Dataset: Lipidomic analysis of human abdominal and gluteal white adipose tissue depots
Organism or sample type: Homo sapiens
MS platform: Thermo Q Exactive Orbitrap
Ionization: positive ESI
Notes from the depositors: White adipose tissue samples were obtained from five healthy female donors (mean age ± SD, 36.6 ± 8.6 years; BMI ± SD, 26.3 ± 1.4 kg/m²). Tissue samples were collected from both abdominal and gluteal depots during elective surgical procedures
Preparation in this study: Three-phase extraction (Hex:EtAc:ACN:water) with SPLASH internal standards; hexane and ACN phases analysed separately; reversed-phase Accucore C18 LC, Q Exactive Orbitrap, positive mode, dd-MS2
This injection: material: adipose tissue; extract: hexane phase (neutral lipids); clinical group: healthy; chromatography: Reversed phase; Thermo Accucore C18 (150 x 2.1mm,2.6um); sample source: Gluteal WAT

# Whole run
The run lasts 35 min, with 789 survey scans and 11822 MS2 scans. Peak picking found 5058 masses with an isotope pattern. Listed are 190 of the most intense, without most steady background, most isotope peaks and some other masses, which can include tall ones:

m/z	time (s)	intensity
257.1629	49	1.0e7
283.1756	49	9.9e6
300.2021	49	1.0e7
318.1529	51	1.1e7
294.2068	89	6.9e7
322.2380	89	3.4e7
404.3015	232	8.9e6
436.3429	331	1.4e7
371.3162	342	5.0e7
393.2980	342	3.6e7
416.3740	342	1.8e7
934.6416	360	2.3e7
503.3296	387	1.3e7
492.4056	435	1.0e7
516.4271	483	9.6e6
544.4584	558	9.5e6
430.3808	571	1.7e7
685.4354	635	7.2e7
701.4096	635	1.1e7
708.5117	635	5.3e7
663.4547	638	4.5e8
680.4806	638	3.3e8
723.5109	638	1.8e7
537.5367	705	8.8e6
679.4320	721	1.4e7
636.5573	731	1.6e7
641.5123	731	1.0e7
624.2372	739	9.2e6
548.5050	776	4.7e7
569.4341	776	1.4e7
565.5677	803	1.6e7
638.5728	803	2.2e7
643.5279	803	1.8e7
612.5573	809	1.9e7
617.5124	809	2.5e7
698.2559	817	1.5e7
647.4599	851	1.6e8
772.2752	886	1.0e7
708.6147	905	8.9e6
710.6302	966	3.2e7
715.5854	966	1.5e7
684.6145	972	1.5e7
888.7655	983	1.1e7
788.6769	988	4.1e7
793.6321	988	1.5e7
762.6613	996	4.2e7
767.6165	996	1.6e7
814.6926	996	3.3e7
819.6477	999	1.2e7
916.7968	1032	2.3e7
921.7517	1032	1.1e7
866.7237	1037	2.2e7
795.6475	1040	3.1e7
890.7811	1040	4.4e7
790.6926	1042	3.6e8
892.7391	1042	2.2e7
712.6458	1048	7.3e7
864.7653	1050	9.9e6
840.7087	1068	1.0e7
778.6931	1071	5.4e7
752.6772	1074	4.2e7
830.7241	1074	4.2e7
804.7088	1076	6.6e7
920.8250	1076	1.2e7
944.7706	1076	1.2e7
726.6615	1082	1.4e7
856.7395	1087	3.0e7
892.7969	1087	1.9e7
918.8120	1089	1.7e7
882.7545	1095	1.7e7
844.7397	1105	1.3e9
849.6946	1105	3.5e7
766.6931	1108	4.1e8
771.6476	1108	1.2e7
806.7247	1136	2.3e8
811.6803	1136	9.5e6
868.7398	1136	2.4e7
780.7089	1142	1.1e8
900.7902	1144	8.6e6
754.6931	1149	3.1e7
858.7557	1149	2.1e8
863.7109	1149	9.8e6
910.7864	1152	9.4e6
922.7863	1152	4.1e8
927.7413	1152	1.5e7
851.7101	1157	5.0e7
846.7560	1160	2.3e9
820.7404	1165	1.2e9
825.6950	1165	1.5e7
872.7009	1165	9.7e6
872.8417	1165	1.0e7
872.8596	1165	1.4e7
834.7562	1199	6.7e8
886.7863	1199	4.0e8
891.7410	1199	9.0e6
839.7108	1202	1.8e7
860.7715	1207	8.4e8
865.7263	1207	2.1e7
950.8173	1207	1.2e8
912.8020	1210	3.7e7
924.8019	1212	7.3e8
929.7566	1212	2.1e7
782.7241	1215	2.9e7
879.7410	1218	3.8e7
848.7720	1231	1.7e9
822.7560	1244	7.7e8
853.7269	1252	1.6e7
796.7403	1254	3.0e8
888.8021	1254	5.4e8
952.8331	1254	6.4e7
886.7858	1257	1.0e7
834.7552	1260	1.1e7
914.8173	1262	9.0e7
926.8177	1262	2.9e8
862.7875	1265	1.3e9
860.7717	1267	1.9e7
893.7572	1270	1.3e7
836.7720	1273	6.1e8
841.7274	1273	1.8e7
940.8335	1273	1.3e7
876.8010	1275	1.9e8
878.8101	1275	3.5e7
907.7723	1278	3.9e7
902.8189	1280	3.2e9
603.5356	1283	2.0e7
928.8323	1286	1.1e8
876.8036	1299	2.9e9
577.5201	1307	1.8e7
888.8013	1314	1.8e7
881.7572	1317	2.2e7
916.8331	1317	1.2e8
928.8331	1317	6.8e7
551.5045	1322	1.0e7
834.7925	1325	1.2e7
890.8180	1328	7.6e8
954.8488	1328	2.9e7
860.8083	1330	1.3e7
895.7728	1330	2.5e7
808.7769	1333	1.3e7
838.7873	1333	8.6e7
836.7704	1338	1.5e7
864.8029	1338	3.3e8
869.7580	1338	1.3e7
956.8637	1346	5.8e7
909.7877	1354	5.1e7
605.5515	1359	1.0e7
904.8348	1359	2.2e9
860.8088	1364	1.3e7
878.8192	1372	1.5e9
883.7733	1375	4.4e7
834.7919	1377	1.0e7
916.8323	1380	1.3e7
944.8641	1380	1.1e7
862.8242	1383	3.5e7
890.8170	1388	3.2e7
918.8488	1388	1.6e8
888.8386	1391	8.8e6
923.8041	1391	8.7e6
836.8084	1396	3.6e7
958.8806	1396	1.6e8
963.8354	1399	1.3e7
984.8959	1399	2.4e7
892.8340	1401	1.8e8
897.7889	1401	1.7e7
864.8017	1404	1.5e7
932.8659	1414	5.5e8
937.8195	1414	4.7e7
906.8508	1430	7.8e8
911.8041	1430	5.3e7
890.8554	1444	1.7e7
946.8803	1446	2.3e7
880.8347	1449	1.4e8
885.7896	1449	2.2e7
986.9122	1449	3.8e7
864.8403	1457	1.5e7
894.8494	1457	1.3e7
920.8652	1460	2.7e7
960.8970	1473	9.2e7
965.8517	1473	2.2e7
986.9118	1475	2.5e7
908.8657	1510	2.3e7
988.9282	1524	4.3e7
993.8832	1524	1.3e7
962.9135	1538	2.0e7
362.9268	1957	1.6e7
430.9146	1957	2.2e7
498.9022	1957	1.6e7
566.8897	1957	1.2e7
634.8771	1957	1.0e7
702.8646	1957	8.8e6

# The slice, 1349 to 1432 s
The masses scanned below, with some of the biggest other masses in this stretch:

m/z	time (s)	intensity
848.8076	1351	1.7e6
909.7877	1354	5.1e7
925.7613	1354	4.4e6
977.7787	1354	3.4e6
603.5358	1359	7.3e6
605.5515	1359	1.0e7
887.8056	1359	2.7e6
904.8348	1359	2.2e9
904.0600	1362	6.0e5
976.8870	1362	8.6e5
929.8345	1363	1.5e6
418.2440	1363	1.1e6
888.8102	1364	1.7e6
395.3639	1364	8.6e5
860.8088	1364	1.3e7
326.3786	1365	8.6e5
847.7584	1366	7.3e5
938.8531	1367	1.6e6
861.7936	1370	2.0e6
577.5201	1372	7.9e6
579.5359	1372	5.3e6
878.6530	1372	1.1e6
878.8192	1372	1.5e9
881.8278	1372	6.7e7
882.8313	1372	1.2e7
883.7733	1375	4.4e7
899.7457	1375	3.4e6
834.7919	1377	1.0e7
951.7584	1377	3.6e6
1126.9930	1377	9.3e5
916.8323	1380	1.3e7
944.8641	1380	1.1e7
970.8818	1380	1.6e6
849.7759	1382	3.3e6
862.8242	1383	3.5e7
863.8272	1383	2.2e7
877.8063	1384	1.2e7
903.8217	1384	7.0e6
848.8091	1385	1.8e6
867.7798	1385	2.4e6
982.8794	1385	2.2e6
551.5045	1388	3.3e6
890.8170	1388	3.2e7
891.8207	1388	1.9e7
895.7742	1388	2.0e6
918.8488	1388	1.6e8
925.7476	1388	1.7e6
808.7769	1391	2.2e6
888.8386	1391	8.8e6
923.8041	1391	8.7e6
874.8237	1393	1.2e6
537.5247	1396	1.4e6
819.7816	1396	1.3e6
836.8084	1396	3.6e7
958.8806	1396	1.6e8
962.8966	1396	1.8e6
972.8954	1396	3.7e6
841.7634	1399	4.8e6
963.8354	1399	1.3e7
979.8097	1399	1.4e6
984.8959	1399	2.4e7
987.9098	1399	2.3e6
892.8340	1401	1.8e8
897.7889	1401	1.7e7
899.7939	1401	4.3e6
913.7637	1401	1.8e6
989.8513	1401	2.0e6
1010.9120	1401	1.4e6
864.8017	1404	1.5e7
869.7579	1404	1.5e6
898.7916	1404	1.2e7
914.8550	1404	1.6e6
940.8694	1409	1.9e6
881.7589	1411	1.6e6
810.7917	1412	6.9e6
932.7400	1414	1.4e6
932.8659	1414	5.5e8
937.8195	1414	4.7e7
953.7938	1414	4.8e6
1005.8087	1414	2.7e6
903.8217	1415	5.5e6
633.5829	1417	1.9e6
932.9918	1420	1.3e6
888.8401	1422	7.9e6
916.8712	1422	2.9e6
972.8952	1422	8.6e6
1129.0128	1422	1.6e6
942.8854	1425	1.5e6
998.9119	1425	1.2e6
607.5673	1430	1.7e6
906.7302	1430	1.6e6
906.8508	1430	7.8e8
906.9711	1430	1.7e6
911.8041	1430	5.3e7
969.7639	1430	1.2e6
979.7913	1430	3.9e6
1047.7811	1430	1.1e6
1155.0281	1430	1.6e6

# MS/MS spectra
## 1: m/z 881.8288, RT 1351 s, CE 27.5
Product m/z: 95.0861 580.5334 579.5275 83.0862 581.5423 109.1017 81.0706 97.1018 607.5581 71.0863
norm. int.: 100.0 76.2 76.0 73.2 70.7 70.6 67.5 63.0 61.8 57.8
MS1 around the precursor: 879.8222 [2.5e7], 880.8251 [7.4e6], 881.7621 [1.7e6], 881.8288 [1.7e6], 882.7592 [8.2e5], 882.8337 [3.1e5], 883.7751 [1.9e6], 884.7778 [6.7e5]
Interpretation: The ion is C54H109N2O6+. Another ion of the same compound would help confirm this.
Fragment ions: m/z 71.0863 C5H11+; m/z 81.0706 C6H9+; m/z 83.0862 C6H11+; m/z 95.0861 C7H11+; m/z 97.1018 C7H13+; m/z 109.1017 C8H13+; m/z 580.5334 C36H70NO4+

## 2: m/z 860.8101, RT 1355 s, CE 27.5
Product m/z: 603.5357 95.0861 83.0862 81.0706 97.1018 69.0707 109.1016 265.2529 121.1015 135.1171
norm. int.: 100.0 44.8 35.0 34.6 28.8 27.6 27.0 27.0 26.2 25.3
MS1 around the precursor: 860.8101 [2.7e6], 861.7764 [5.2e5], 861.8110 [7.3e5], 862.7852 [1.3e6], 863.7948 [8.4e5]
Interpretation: Likely formula C55H102O5 ([M+NH4]+, ion C55H106NO5+).
Fragment ions: m/z 69.0707 C5H9+; m/z 81.0706 C6H9+; m/z 83.0862 C6H11+; m/z 95.0861 C7H11+; m/z 97.1018 C7H13+; m/z 109.1016 C8H13+; m/z 265.2529 C18H33O+; m/z 603.5357 C39H71O4+

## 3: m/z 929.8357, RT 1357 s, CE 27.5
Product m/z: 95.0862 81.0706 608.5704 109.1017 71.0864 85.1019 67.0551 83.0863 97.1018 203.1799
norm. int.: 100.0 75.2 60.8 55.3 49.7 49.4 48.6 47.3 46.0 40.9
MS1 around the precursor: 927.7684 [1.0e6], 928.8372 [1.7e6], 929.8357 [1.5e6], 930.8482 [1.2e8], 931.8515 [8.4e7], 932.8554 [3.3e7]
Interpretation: Ion formula probably C59H110NO6+.

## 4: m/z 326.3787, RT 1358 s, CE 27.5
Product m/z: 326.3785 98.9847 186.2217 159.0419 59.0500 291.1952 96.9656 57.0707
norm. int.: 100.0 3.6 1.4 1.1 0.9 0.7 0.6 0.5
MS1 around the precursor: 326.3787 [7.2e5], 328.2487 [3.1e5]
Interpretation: Ion formula probably C22H48N+.

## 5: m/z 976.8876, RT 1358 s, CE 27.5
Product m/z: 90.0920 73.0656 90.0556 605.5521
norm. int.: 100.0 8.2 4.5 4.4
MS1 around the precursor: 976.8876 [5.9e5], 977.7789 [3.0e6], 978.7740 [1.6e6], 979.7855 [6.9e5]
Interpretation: Fragments with one fitting formula: 90.0920 C4H12NO+, 73.0656 C4H9O+. No confident formula. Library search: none.

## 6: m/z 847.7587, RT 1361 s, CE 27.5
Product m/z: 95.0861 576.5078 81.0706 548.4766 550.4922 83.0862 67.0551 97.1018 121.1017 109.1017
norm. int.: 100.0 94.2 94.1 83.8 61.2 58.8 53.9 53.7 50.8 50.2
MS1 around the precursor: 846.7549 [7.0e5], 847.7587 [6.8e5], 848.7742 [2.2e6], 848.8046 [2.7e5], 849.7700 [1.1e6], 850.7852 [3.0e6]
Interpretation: Ion formula probably C53H100NO6+.

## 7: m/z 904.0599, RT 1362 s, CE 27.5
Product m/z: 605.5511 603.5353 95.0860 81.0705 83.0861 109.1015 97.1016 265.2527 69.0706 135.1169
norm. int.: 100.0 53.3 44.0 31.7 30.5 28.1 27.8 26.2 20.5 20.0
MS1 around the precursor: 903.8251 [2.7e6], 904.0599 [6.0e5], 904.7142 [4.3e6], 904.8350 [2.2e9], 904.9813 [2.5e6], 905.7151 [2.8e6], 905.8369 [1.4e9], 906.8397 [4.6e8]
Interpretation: Fragments with one fitting formula: 109.1015 C8H13+, 97.1016 C7H13+, 95.0860 C7H11+, 83.0861 C6H11+, 81.0705 C6H9+, 69.0706 C5H9+. No confident formula. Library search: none. The spectrum may be mixed.

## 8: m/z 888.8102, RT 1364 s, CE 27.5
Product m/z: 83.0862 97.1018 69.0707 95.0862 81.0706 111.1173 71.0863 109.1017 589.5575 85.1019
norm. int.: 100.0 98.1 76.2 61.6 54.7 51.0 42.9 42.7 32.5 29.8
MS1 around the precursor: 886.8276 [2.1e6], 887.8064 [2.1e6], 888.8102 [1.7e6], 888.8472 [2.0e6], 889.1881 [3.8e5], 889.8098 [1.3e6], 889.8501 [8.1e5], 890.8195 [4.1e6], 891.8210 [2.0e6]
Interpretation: Ion formula probably C57H107O6+. The spectrum may be mixed.

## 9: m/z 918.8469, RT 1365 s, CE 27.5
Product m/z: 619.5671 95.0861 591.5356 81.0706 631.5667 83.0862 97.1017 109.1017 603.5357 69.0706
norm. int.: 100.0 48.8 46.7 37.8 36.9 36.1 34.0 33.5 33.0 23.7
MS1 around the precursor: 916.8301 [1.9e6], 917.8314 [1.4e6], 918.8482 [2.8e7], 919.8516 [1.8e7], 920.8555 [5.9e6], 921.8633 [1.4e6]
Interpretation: Level 3: TG 55:2 | C58H108O6 | [M+NH4]+.
Fragment ions: m/z 69.0706 C5H9+; m/z 81.0706 C6H9+; m/z 83.0862 C6H11+; m/z 95.0861 C7H11+; m/z 97.1017 C7H13+; m/z 109.1017 C8H13+; m/z 591.5356 C38H71O4+; m/z 603.5357 C39H71O4+; m/z 619.5671 C40H75O4+

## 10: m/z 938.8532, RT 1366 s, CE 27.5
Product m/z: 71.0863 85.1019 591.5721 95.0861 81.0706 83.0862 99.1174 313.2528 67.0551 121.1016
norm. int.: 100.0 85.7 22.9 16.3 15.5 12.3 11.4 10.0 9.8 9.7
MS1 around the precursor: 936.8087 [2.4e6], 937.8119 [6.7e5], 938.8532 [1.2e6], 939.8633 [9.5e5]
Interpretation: Ion formula probably C61H112NO5+. Another ion of the same compound would help confirm this.
Fragment ions: m/z 67.0551 C5H7+; m/z 71.0863 C5H11+; m/z 81.0706 C6H9+; m/z 83.0862 C6H11+; m/z 85.1019 C6H13+; m/z 95.0861 C7H11+; m/z 99.1174 C7H15+; m/z 591.5721 C39H75O3+

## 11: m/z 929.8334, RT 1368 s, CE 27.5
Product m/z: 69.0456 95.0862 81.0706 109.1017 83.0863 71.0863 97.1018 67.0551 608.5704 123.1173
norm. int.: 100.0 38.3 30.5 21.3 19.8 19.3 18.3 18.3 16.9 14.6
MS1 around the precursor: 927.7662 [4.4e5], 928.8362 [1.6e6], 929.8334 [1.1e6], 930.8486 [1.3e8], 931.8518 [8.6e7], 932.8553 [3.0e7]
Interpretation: The ion is C59H110NO6+. What was isolated is the M+1 isotope of that ion.

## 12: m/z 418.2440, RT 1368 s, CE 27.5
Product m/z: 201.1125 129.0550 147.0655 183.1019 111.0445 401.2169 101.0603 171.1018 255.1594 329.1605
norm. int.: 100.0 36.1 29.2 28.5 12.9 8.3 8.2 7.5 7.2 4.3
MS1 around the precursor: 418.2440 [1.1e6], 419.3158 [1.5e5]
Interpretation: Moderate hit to (AA-BD)2 cylic, O=C1CCCCC(=O)OCCCCOC(=O)CCCCC(=O)OCCCCO1; C20H32O8 as [M+NH4]+. The formula is firmer than the structure.
Fragment ions: m/z 101.0603 C5H9O2+; m/z 111.0445 C6H7O2+; m/z 129.0550 C6H9O3+; m/z 147.0655 C6H11O4+; m/z 183.1019 C10H15O3+; m/z 201.1125 C10H17O4+; m/z 255.1594 C14H23O4+ (loss of C6H13NO4)

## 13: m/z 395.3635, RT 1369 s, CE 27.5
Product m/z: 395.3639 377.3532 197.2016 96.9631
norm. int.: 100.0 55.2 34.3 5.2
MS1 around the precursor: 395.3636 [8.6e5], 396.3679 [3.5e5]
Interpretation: Ion formula probably C24H47N2O2+.
Fragment ions: m/z 197.2016 C12H25N2+ (loss of C12H22O2); m/z 377.3532 C24H45N2O+ (loss of H2O); m/z 395.3639 precursor

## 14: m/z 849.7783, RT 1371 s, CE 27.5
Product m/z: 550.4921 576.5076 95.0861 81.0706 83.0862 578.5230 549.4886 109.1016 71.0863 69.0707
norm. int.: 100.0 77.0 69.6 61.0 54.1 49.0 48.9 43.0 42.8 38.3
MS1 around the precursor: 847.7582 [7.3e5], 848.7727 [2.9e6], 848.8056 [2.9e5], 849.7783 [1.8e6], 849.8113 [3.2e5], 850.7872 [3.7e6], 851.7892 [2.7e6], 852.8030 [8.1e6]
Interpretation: The ion is C53H102NO6+. Likely class: Glycerolipids. What was isolated is the M+1 isotope of that ion.

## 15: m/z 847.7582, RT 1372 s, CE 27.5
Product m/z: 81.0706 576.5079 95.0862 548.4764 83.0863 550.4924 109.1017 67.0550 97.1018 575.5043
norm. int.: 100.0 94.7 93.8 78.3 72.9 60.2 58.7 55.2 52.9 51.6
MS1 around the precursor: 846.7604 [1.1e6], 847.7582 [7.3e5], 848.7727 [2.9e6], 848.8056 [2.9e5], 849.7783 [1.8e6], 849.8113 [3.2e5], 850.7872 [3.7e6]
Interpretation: Ion formula probably C53H100NO6+.

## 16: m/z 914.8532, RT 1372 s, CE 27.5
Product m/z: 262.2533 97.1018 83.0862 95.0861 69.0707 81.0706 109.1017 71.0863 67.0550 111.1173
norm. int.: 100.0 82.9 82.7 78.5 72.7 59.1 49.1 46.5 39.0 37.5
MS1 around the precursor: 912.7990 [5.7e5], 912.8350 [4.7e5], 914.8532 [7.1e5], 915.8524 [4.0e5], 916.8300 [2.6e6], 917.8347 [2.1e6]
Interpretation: Fragments with one fitting formula: 111.1173 C8H15+, 109.1017 C8H13+, 97.1018 C7H13+, 95.0861 C7H11+, 83.0862 C6H11+, 81.0706 C6H9+, 71.0863 C5H11+, 69.0707 C5H9+, 67.0550 C5H7+. No confident formula. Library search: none.

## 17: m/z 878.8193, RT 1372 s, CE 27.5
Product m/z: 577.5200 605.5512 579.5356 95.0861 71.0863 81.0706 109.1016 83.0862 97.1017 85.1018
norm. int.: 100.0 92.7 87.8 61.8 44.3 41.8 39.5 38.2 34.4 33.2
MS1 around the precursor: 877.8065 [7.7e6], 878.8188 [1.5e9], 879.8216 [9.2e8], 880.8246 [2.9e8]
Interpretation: Level 3: TG 52:1 | C55H104O6 | [M+NH4]+.
Fragment ions: m/z 71.0863 C5H11+; m/z 81.0706 C6H9+; m/z 83.0862 C6H11+; m/z 85.1018 C6H13+; m/z 95.0861 C7H11+; m/z 97.1017 C7H13+; m/z 109.1016 C8H13+; m/z 577.5200 C37H69O4+; m/z 579.5356 C37H71O4+; m/z 605.5512 C39H73O4+

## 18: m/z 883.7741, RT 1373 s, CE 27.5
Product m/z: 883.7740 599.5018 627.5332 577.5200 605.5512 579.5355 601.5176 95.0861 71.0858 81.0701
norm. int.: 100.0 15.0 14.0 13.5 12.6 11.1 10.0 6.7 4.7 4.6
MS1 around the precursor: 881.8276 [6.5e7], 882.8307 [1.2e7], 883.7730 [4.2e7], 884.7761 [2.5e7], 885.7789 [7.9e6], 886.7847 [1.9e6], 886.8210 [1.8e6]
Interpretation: Elutes with scan 17, and together they fit one molecule, C55H104O6, as [M+NH4]+ there and [M+Na]+ here. That would make the ion C55H104NaO6+.
Fragment ions: m/z 71.0858 C5H11+; m/z 81.0701 C6H9+; m/z 95.0861 C7H11+; m/z 599.5018 C37H68NaO4+; m/z 601.5176 C37H70NaO4+; m/z 627.5332 C39H72NaO4+; m/z 883.7740 precursor

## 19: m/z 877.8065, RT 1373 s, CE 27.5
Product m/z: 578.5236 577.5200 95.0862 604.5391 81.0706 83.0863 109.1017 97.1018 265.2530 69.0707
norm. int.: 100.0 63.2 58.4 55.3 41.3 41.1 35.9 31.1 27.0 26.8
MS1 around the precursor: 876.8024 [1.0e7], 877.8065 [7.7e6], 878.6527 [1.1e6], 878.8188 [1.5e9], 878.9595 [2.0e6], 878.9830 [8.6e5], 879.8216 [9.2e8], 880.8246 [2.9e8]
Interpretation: The ion is C55H106NO6+. What was isolated is the M+1 isotope of that ion.

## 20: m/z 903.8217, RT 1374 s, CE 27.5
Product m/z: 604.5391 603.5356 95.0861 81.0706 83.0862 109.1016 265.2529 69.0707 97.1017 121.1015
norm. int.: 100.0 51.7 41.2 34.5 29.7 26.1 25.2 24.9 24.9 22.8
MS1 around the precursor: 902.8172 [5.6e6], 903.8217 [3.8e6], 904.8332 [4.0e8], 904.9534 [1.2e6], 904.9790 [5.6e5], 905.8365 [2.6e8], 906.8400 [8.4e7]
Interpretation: The ion is C57H108NO6+. What was isolated is the M+1 isotope of that ion.

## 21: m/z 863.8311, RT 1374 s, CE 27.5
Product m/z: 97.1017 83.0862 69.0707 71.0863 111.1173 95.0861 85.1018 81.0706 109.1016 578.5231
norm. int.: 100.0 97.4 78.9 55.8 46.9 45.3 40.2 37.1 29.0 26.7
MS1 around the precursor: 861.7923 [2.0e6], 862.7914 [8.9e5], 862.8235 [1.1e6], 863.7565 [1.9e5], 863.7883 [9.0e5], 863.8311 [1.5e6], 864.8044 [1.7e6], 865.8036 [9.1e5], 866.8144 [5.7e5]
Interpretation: Fragments with one fitting formula: 111.1173 C8H15+, 109.1016 C8H13+, 97.1017 C7H13+, 95.0861 C7H11+, 85.1018 C6H13+, 83.0862 C6H11+, 81.0706 C6H9+, 71.0863 C5H11+, 69.0707 C5H9+. No confident formula. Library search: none.

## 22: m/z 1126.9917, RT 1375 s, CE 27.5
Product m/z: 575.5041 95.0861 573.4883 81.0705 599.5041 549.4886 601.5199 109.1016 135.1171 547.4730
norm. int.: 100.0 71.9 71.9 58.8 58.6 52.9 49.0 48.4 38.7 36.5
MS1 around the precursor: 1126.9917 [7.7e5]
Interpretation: Fragments with one fitting formula: 109.1016 C8H13+, 95.0861 C7H11+, 81.0705 C6H9+. No confident formula. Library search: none.

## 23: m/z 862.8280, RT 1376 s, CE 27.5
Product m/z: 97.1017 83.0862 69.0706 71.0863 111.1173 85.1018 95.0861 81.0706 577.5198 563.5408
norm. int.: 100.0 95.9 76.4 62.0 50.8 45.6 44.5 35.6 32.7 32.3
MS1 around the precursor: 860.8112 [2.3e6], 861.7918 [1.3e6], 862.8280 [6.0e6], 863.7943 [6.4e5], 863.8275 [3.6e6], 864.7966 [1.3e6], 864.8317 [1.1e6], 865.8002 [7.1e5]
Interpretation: Ion formula probably C55H108NO5+.
Fragment ions: m/z 69.0706 C5H9+; m/z 71.0863 C5H11+; m/z 81.0706 C6H9+; m/z 83.0862 C6H11+; m/z 85.1018 C6H13+; m/z 95.0861 C7H11+; m/z 97.1017 C7H13+; m/z 111.1173 C8H15+; m/z 563.5408 C37H71O3+; m/z 577.5198 C37H69O4+

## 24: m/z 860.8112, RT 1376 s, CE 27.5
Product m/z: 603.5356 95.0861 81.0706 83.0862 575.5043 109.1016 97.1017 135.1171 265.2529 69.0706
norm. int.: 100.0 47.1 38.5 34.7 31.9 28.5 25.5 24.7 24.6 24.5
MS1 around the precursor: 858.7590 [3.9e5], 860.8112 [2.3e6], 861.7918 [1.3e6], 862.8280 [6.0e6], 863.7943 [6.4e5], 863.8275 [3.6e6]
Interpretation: Likely formula C55H102O5 ([M+NH4]+, ion C55H106NO5+).
Fragment ions: m/z 69.0706 C5H9+; m/z 81.0706 C6H9+; m/z 83.0862 C6H11+; m/z 95.0861 C7H11+; m/z 97.1017 C7H13+; m/z 109.1016 C8H13+; m/z 265.2529 C18H33O+; m/z 575.5043 C37H67O4+; m/z 603.5356 C39H71O4+

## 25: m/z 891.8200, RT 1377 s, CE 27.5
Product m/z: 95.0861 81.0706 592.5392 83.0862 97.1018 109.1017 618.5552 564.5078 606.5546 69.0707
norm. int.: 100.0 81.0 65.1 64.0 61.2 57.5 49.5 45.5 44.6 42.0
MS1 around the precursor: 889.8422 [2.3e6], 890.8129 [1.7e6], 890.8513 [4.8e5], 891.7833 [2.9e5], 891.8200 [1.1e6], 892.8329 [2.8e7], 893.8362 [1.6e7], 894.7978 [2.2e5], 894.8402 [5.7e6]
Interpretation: Ion formula probably C56H108NO6+.

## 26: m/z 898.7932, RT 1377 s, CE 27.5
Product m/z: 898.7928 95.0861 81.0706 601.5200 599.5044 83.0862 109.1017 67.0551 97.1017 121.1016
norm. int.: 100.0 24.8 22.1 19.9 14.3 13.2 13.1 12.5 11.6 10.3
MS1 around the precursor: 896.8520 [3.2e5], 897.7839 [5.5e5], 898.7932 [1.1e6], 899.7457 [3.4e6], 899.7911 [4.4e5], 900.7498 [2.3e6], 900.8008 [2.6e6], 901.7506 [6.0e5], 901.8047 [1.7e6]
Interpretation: Ion formula probably C56H106NaO6+.

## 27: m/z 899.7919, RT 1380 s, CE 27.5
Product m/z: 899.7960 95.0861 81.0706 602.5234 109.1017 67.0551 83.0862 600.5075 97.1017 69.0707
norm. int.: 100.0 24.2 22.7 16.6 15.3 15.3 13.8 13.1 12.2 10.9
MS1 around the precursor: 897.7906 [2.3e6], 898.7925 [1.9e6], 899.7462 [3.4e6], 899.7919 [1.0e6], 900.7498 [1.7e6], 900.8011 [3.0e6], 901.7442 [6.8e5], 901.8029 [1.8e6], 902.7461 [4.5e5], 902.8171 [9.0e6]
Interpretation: The ion is C57H104NO6+. What was isolated is the M+1 isotope of that ion. The spectrum may be mixed.

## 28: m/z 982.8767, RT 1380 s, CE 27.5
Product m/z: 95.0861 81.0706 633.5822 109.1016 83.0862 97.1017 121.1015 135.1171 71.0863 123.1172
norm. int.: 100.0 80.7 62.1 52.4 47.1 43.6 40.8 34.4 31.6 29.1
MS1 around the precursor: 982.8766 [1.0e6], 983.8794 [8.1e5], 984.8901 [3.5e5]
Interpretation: Ion formula probably C63H116NO6+.
Fragment ions: m/z 71.0863 C5H11+; m/z 81.0706 C6H9+; m/z 83.0862 C6H11+; m/z 95.0861 C7H11+; m/z 97.1017 C7H13+; m/z 109.1016 C8H13+

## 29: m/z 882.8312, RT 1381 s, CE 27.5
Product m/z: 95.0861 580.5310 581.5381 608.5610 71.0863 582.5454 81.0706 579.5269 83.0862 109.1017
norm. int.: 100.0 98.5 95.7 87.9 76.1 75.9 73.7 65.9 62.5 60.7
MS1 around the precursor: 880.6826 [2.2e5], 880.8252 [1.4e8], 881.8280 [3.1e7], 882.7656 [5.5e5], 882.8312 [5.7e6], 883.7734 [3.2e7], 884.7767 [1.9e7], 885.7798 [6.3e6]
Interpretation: Fragments with one fitting formula: 109.1017 C8H13+, 95.0861 C7H11+, 83.0862 C6H11+, 81.0706 C6H9+, 71.0863 C5H11+. No confident formula. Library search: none.

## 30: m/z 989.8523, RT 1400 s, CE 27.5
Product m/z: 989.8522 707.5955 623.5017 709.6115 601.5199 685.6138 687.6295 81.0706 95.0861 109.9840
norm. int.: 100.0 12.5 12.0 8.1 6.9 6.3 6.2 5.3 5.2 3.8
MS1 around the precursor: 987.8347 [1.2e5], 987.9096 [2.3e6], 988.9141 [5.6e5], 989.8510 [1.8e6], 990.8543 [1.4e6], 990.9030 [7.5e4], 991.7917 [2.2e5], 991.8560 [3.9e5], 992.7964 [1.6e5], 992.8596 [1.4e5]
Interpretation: The ion is C63H114NaO6+. Likely class: Glycerolipids.
Fragment ions: m/z 81.0706 C6H9+; m/z 95.0861 C7H11+; m/z 709.6115 C45H82NaO4+; m/z 989.8522 precursor

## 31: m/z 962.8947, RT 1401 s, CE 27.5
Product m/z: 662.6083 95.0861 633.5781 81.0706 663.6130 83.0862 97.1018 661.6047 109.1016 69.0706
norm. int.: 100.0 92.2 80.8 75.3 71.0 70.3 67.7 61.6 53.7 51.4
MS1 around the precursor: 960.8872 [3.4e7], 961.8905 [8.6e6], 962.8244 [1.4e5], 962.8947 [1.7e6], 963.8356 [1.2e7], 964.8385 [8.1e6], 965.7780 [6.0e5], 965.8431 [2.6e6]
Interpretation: Fragments with one fitting formula: 109.1016 C8H13+, 97.1018 C7H13+, 95.0861 C7H11+, 83.0862 C6H11+, 81.0706 C6H9+, 69.0706 C5H9+. No confident formula. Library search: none.

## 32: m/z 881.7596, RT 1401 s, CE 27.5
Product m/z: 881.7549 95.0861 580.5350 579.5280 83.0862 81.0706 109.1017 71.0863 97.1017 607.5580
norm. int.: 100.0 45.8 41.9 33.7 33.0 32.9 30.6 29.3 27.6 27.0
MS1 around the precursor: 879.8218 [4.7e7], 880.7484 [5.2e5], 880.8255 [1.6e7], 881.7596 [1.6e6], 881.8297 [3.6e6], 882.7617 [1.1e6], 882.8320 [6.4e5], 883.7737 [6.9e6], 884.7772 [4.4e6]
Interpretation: Fragments with one fitting formula: 109.1017 C8H13+, 97.1017 C7H13+, 95.0861 C7H11+, 83.0862 C6H11+, 81.0706 C6H9+, 71.0863 C5H11+. No confident formula. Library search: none. The spectrum may be mixed.

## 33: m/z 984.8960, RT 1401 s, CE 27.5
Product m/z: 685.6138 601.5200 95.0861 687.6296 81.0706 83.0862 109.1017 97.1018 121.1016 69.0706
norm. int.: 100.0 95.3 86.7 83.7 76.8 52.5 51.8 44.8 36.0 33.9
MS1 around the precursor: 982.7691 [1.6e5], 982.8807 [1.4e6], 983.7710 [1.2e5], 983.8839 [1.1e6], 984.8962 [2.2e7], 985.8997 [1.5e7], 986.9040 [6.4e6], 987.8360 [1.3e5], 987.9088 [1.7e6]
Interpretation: Level 3: TG 60:4 | C63H114O6 | [M+NH4]+.
Fragment ions: m/z 69.0706 C5H9+; m/z 81.0706 C6H9+; m/z 83.0862 C6H11+; m/z 95.0861 C7H11+; m/z 97.1018 C7H13+; m/z 109.1017 C8H13+; m/z 601.5200 C39H69O4+; m/z 685.6138 C45H81O4+; m/z 687.6296 C45H83O4+

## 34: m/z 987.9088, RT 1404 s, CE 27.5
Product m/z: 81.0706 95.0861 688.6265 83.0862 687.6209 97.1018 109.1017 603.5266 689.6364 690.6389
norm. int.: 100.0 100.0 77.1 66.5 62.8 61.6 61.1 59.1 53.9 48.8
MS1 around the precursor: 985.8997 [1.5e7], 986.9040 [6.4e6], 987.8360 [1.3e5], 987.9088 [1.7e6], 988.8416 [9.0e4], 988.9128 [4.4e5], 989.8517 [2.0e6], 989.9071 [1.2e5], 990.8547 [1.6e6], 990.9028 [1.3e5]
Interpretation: Ion formula probably C62H119N2O6+. Another ion of the same compound would help confirm this.
Fragment ions: m/z 81.0706 C6H9+; m/z 83.0862 C6H11+; m/z 95.0861 C7H11+; m/z 97.1018 C7H13+; m/z 109.1017 C8H13+; m/z 603.5266 C38H69NO4+•; m/z 687.6209 C44H81NO4+•; m/z 688.6265 C44H82NO4+; m/z 689.6364 C44H83NO4+•

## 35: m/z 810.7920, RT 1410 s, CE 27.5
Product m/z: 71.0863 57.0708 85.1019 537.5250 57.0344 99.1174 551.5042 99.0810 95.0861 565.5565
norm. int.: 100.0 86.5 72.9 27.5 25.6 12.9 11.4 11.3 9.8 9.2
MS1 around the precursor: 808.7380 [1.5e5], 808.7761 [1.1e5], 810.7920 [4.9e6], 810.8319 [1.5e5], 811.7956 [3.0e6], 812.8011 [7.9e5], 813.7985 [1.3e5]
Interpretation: Likely formula C51H100O5 ([M+NH4]+, ion C51H104NO5+).
Fragment ions: m/z 57.0344 C3H5O+; m/z 57.0708 C4H9+; m/z 71.0863 C5H11+; m/z 85.1019 C6H13+; m/z 95.0861 C7H11+; m/z 99.0810 C6H11O+; m/z 99.1174 C7H15+; m/z 537.5250 C35H69O3+; m/z 565.5565 C37H73O3+

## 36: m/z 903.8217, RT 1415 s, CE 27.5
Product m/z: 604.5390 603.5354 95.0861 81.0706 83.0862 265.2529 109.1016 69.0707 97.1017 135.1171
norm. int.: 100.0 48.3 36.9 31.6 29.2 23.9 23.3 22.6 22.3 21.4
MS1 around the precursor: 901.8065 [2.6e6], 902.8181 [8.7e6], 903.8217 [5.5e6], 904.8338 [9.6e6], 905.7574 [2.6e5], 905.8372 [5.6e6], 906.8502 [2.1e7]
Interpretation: The ion is C57H108NO6+. What was isolated is the M+1 isotope of that ion.

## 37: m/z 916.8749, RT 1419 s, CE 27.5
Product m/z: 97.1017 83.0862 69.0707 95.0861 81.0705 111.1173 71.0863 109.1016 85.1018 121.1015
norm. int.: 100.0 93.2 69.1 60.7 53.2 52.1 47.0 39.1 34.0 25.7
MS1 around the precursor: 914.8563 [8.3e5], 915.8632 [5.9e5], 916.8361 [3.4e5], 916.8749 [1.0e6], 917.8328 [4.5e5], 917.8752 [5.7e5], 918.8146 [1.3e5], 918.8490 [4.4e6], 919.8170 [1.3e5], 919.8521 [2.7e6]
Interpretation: Fragments with one fitting formula: 111.1173 C8H15+, 109.1016 C8H13+, 97.1017 C7H13+, 95.0861 C7H11+, 85.1018 C6H13+, 83.0862 C6H11+, 81.0705 C6H9+, 71.0863 C5H11+, 69.0707 C5H9+. No confident formula. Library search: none.

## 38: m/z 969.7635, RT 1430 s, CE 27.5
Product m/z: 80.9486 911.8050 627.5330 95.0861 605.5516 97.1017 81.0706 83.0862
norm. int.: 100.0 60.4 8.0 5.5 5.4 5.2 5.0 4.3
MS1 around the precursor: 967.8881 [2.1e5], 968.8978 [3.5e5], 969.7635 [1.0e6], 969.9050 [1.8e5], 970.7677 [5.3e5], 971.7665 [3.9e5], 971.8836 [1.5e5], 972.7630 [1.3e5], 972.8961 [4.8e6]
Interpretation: Fragments with one fitting formula: 97.1017 C7H13+, 95.0861 C7H11+, 81.0706 C6H9+. No confident formula. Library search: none.

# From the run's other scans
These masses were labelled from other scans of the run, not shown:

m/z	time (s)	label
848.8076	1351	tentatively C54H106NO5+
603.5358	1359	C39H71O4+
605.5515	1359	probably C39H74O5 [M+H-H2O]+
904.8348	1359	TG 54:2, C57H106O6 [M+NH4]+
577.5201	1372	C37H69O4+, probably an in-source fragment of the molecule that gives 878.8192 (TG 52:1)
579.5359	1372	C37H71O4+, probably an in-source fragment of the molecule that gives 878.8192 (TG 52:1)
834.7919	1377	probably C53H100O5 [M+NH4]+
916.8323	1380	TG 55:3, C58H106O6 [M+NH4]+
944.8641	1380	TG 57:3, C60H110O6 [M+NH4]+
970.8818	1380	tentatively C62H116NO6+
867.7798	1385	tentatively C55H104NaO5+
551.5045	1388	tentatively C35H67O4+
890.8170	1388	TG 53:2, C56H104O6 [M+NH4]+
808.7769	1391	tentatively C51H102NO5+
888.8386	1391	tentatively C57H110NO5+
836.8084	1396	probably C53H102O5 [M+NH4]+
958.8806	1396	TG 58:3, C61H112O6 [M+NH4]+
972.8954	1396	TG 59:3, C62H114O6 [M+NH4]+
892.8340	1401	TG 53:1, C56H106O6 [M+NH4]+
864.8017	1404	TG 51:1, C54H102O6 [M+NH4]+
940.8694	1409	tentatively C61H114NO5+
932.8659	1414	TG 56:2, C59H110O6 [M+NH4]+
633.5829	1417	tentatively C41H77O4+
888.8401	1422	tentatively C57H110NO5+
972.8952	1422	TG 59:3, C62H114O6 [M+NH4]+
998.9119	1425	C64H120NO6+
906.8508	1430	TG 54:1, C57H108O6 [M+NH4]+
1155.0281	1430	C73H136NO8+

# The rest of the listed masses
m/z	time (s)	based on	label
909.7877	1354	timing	probably [M+Na]+ of the molecule that gives 904.8348 (TG 54:2)
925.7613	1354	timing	probably [M+K]+ of the molecule that gives 904.8348 (TG 54:2)
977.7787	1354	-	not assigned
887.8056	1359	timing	probably [M+H]+ of the molecule that gives 904.8348 (TG 54:2)
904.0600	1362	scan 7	not assigned
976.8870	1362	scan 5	not assigned
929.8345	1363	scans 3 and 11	perhaps an isotope peak of C59H110NO6+
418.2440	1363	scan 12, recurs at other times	tentatively (AA-BD)2 cylic or an isomer, C20H32O8 [M+NH4]+, usually a lab contaminant (perhaps background, or a peak's tail)
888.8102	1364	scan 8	perhaps an isotope peak of C57H107O6+
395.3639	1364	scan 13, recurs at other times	tentatively C24H47N2O2+ (perhaps background, or a peak's tail)
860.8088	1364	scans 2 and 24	probably C55H102O5 [M+NH4]+
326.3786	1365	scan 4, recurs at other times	tentatively C22H48N+ (perhaps background, or a peak's tail)
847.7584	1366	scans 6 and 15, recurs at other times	perhaps an isotope peak of C53H100NO6+ (perhaps background, or a peak's tail)
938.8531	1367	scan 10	tentatively C61H112NO5+
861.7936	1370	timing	probably [M+H]+ of the molecule that gives 878.8192 (TG 52:1)
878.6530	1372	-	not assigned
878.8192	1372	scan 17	TG 52:1, C55H104O6 [M+NH4]+
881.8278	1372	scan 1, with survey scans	probably an isotope peak of 878.8192, and not the ion that its scan alone suggests
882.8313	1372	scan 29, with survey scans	probably an isotope peak of 878.8192
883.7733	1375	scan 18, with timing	probably [M+Na]+ of the molecule that gives 878.8192 (TG 52:1)
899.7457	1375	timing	probably [M+K]+ of the molecule that gives 878.8192 (TG 52:1)
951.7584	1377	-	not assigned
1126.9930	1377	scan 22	not assigned
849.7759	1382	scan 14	perhaps an isotope peak of C53H102NO6+
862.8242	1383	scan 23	tentatively C55H108NO5+
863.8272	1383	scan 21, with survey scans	probably an isotope peak of 862.8242
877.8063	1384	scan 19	perhaps an isotope peak of C55H106NO6+
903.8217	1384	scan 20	perhaps an isotope peak of C57H108NO6+
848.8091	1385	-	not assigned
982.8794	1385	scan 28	tentatively C63H116NO6+
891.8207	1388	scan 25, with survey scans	probably an isotope peak of 890.8170
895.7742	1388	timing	probably [M+Na]+ of the molecule that gives 890.8170 (TG 53:2)
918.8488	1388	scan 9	TG 55:2, C58H108O6 [M+NH4]+
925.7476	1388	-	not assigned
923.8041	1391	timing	probably [M+Na]+ of the molecule that gives 918.8488 (TG 55:2)
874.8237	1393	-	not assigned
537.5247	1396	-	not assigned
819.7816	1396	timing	probably [M+H]+ of the molecule that gives 836.8084 (C53H102O5)
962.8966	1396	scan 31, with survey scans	probably an isotope peak of 958.8806
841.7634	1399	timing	probably [M+Na]+ of the molecule that gives 836.8084 (C53H102O5)
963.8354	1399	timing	probably [M+Na]+ of the molecule that gives 958.8806 (TG 58:3)
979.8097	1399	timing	probably [M+K]+ of the molecule that gives 958.8806 (TG 58:3)
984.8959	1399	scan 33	TG 60:4, C63H114O6 [M+NH4]+
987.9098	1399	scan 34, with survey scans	probably an isotope peak of 984.8959, and not the ion that its scan alone suggests
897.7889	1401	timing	probably [M+Na]+ of the molecule that gives 892.8340 (TG 53:1)
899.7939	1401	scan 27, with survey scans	probably an isotope peak of 897.7889
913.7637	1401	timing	probably [M+K]+ of the molecule that gives 892.8340 (TG 53:1)
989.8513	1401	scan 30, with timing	probably [M+Na]+ of the molecule that gives 984.8959 (TG 60:4)
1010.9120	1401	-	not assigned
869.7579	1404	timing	probably [M+Na]+ of the molecule that gives 864.8017 (TG 51:1)
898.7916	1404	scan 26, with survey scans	probably an isotope peak of 897.7889
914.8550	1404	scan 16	not assigned
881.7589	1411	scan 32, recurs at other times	not assigned (perhaps background, or a peak's tail)
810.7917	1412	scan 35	probably C51H100O5 [M+NH4]+
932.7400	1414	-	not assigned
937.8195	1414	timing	probably [M+Na]+ of the molecule that gives 932.8659 (TG 56:2)
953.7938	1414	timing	probably [M+K]+ of the molecule that gives 932.8659 (TG 56:2)
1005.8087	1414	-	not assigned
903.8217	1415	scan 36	perhaps an isotope peak of C57H108NO6+
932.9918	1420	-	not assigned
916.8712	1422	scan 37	not assigned
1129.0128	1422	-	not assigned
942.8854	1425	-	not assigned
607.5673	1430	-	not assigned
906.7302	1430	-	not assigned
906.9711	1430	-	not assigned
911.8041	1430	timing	probably [M+Na]+ of the molecule that gives 906.8508 (TG 54:1)
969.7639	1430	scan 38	not assigned
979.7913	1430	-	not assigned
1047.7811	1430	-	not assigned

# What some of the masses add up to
- At 1359 s, 4 masses probably come from one molecule, TG 54:2 (C57H106O6): 904.8348 [M+NH4]+, 887.8056 [M+H]+, 909.7877 [M+Na]+ and 925.7613 [M+K]+.
- At 1372 s, 6 masses probably come from one molecule, TG 52:1 (C55H104O6): 878.8192 [M+NH4]+, 861.7936 [M+H]+, 883.7733 [M+Na]+, 899.7457 [M+K]+, 577.5201 fragment and 579.5359 fragment.
- At 1388 s, 2 masses probably come from one molecule, TG 55:2 (C58H108O6): 918.8488 [M+NH4]+ and 923.8041 [M+Na]+.
- At 1388 s, 2 masses probably come from one molecule, TG 53:2 (C56H104O6): 890.8170 [M+NH4]+ and 895.7742 [M+Na]+.
- At 1396 s, 3 masses probably come from one molecule, TG 58:3 (C61H112O6): 958.8806 [M+NH4]+, 963.8354 [M+Na]+ and 979.8097 [M+K]+.
- At 1396 s, 3 masses probably come from one molecule, C53H102O5: 836.8084 [M+NH4]+, 819.7816 [M+H]+ and 841.7634 [M+Na]+.
- At 1399 s, 2 masses probably come from one molecule, TG 60:4 (C63H114O6): 984.8959 [M+NH4]+ and 989.8513 [M+Na]+.
- At 1401 s, 3 masses probably come from one molecule, TG 53:1 (C56H106O6): 892.8340 [M+NH4]+, 897.7889 [M+Na]+ and 913.7637 [M+K]+.
- At 1404 s, 2 masses probably come from one molecule, TG 51:1 (C54H102O6): 864.8017 [M+NH4]+ and 869.7579 [M+Na]+.
- At 1414 s, 3 masses probably come from one molecule, TG 56:2 (C59H110O6): 932.8659 [M+NH4]+, 937.8195 [M+Na]+ and 953.7938 [M+K]+.
- At 1430 s, 2 masses probably come from one molecule, TG 54:1 (C57H108O6): 906.8508 [M+NH4]+ and 911.8041 [M+Na]+.